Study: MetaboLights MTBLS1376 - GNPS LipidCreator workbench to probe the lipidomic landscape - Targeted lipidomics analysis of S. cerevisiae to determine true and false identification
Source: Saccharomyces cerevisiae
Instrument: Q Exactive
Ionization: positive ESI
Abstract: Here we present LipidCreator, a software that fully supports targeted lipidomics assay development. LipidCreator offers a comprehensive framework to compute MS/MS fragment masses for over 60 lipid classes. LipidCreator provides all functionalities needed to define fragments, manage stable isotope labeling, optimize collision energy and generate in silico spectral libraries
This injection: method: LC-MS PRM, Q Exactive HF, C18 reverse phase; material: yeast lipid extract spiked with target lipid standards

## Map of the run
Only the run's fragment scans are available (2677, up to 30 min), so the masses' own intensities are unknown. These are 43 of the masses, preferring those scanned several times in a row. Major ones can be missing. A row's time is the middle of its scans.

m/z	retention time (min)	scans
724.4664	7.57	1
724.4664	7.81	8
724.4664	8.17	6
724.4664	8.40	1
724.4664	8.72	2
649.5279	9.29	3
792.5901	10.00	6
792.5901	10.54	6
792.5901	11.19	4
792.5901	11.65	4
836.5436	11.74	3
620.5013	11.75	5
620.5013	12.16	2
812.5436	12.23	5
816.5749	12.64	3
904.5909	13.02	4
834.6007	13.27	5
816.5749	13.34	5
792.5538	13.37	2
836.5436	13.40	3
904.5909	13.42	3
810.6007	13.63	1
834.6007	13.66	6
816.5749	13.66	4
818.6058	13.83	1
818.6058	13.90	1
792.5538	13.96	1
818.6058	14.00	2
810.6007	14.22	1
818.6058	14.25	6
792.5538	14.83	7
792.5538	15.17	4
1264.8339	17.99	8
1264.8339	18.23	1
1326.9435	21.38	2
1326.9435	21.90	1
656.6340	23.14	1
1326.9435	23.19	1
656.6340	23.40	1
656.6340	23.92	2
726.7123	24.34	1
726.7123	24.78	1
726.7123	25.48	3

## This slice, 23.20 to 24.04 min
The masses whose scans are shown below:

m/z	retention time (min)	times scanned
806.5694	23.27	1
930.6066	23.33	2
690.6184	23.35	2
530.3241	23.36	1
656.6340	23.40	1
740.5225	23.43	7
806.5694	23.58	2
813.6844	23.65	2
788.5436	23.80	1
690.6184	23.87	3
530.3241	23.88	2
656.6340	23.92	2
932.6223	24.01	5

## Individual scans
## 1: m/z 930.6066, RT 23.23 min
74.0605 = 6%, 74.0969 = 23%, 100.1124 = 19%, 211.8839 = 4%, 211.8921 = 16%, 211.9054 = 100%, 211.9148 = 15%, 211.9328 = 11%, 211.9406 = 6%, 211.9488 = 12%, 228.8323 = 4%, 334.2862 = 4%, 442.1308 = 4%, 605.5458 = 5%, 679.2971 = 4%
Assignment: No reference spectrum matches. No formula scored well. By mass alone: 100.1124 C6H14N+, 74.0969 C4H12N+, 74.0605 C3H8NO+.

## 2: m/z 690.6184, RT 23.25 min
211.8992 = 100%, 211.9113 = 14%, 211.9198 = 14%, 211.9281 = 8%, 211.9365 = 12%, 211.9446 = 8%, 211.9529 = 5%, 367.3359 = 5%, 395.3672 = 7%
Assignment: Likely inorganic or metal-containing ion. A better scan would help confirm this.

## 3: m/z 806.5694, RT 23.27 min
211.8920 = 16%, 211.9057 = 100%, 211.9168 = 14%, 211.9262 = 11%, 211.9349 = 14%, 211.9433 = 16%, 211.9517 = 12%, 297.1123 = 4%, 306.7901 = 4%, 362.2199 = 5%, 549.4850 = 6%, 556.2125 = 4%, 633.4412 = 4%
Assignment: Ion formula probably C46H81NO8P+. Some main peaks are unassigned, so the spectrum may be mixed.

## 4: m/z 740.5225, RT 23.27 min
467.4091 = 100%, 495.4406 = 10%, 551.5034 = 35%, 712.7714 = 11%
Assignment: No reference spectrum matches. Formula candidates: C41H75NO8P+, score 0.67. If right, neutral C41H74NO8P, [M+H]+. If C41H75NO8P+: peaks explained: 551.5034 C35H67O4+, 495.4406 C31H59O4+, 467.4091 C29H55O4+.

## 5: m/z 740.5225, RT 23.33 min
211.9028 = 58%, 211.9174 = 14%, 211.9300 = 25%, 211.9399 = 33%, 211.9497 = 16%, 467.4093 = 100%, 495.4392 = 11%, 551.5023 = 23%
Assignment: Ion formula probably C41H75NO8P+. Some main peaks are unassigned, so the spectrum may be mixed.

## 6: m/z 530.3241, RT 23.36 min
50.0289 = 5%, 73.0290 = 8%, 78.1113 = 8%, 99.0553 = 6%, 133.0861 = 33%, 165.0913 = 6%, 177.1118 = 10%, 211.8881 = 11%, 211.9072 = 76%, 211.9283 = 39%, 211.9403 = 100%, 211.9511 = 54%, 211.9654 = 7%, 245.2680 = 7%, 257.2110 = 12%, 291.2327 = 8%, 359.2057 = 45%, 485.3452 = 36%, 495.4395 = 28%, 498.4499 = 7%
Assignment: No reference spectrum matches. No formula scored well. By mass alone: 165.0913 C10H13O2+, 133.0861 C6H13O3+, 99.0553 C4H7N2O+. Commonly read as 133.0861 (polyethylene glycol unit), though other structures fit.

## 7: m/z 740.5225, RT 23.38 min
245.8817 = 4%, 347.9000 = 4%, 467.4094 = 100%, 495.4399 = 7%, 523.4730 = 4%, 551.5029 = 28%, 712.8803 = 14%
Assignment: Ion formula probably C41H75NO8P+. A better scan would help confirm this.
Peaks:
- 467.4094: C29H55O4+
- 495.4399: C31H59O4+
- 523.4730: C33H63O4+
- 551.5029: C35H67O4+ (C6H8NO4P lost)

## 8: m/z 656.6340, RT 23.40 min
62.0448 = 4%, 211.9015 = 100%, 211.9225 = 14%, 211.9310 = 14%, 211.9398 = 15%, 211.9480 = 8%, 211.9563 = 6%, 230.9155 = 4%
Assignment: Likely inorganic or metal-containing ion.

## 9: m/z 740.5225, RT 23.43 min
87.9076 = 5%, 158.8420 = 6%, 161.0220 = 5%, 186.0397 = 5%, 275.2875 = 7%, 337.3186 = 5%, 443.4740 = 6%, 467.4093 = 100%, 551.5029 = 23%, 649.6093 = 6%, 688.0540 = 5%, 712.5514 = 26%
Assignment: Ion formula probably C41H75NO8P+.
Peaks:
- 161.0220: C2H10O6P+
- 186.0397: C7H8NO5+
- 467.4093: C29H55O4+
- 551.5029: C35H67O4+ (C6H8NO4P lost)

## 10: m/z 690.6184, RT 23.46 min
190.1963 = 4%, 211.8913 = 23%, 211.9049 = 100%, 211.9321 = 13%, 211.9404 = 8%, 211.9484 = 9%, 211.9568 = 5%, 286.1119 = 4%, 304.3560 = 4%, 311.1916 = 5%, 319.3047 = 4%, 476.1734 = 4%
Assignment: Likely inorganic or metal-containing ion.

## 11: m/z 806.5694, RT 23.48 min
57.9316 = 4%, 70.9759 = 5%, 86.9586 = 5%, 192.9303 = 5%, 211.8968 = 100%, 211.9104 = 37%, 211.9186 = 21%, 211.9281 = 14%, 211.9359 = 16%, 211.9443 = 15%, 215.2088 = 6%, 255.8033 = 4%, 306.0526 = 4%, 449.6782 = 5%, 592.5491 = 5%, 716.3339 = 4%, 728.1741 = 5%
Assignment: Ion formula probably C46H81NO8P+. Some main peaks are unassigned, so the spectrum may be mixed.

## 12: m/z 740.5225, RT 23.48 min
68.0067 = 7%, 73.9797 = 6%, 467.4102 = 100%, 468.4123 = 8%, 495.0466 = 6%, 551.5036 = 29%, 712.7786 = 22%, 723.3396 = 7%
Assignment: Ion formula probably C41H75NO8P+.
Peaks:
- 467.4102: C29H55O4+
- 551.5036: C35H67O4+ (C6H8NO4P lost)

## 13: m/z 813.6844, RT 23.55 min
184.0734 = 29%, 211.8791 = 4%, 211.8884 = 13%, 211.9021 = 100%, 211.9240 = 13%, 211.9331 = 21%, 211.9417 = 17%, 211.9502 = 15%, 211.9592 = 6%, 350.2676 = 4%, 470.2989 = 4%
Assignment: Ion formula C47H94N2O6P+; adduct and structure open. Some main peaks are unassigned, so the spectrum may be mixed.

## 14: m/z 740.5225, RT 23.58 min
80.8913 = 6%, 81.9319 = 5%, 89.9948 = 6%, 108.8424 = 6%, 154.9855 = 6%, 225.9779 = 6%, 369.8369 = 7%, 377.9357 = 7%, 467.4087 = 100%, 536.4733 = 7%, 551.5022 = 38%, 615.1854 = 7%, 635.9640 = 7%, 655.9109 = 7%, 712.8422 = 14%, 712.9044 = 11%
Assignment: Ion formula probably C41H75NO8P+. A better scan would help confirm this.
Peaks:
- 467.4087: C29H55O4+

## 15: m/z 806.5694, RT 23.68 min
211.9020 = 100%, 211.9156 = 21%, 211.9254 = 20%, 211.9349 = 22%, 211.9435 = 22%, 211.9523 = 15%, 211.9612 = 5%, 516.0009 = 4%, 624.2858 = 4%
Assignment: Ion formula probably C46H81NO8P+. Some main peaks are unassigned, so the spectrum may be mixed.

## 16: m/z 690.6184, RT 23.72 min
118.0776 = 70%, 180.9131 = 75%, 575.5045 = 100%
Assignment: Likely inorganic or metal-containing ion. A better scan would help confirm this.

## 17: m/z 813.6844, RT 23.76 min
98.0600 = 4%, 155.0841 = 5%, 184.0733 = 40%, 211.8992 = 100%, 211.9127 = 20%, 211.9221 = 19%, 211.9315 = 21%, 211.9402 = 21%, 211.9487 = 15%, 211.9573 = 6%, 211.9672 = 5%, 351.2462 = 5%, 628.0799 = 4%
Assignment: Ion formula C47H94N2O6P+; adduct and structure open. Some main peaks are unassigned, so the spectrum may be mixed.

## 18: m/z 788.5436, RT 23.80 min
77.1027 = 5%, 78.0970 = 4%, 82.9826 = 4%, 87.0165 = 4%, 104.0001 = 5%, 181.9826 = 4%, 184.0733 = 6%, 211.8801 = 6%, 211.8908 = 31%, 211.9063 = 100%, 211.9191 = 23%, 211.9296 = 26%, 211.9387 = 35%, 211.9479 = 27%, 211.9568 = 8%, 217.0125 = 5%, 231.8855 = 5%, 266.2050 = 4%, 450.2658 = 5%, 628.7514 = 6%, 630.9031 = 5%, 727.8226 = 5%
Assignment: Ion formula probably C42H79NO10P+. Some main peaks are unassigned, so the spectrum may be mixed.

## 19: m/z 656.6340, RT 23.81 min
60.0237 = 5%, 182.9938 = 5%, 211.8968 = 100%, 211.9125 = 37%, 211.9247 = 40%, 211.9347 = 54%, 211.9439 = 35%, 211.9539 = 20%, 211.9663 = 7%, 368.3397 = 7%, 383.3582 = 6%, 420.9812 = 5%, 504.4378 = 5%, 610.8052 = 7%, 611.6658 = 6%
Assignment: Likely inorganic or metal-containing ion.

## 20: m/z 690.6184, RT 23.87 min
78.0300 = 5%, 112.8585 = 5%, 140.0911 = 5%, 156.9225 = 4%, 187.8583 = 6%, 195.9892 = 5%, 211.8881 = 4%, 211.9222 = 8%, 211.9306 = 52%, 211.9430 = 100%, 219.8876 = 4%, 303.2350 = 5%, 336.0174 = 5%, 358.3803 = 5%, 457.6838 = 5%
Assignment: Likely inorganic or metal-containing ion. A better scan would help confirm this.

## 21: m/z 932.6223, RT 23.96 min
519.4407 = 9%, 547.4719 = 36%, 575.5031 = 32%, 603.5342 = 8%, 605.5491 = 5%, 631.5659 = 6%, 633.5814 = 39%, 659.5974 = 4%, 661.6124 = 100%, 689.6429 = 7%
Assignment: Ion formula probably C49H91NO13P+. This spectrum alone may not be enough to confirm it.
Peaks:
- 519.4407: C33H59O4+
- 547.4719: C35H63O4+
- 575.5031: C37H67O4+
- 603.5342: C39H71O4+
- 605.5491: C39H73O4+
- 631.5659: C41H75O4+
- 633.5814: C41H77O4+
- 659.5974: C43H79O4+
- 661.6124: C43H81O4+
- 689.6429: C45H85O4+

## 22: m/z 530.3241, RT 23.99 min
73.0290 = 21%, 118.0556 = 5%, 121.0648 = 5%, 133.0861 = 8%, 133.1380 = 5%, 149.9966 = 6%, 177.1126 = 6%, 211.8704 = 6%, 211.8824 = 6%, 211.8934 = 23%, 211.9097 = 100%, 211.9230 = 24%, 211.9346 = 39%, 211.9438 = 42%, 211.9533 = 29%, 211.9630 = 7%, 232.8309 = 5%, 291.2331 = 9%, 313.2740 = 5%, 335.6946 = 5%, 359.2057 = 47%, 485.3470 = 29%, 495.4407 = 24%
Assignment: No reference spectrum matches. No formula scored well. By mass alone: 133.0861 C6H13O3+, 121.0648 C8H9O+.

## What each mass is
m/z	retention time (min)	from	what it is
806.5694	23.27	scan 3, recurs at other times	tentatively C46H81NO8P+ (the spectrum may be mixed) (perhaps background, or a peak's tail)
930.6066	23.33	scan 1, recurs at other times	unknown (perhaps background, or a peak's tail)
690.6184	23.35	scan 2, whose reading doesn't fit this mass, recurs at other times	unknown (perhaps background, or a peak's tail)
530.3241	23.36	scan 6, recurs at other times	unknown (perhaps background, or a peak's tail)
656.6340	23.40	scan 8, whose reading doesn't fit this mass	unknown
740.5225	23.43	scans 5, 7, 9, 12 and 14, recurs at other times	tentatively C41H75NO8P+ (the spectrum may be mixed) (perhaps background, or a peak's tail)
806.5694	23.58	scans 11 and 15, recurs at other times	tentatively C46H81NO8P+ (the spectrum may be mixed) (perhaps background, or a peak's tail)
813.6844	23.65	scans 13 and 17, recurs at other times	probably C47H94N2O6P+ (the spectrum may be mixed) (perhaps background, or a peak's tail)
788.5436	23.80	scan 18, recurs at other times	tentatively C42H79NO10P+ (the spectrum may be mixed) (perhaps background, or a peak's tail)
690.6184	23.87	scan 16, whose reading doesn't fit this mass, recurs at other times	unknown (perhaps background, or a peak's tail)
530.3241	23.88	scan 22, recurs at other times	unknown (perhaps background, or a peak's tail)
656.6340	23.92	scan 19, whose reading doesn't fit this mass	unknown
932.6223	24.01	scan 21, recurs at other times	tentatively C49H91NO13P+ (perhaps background, or a peak's tail)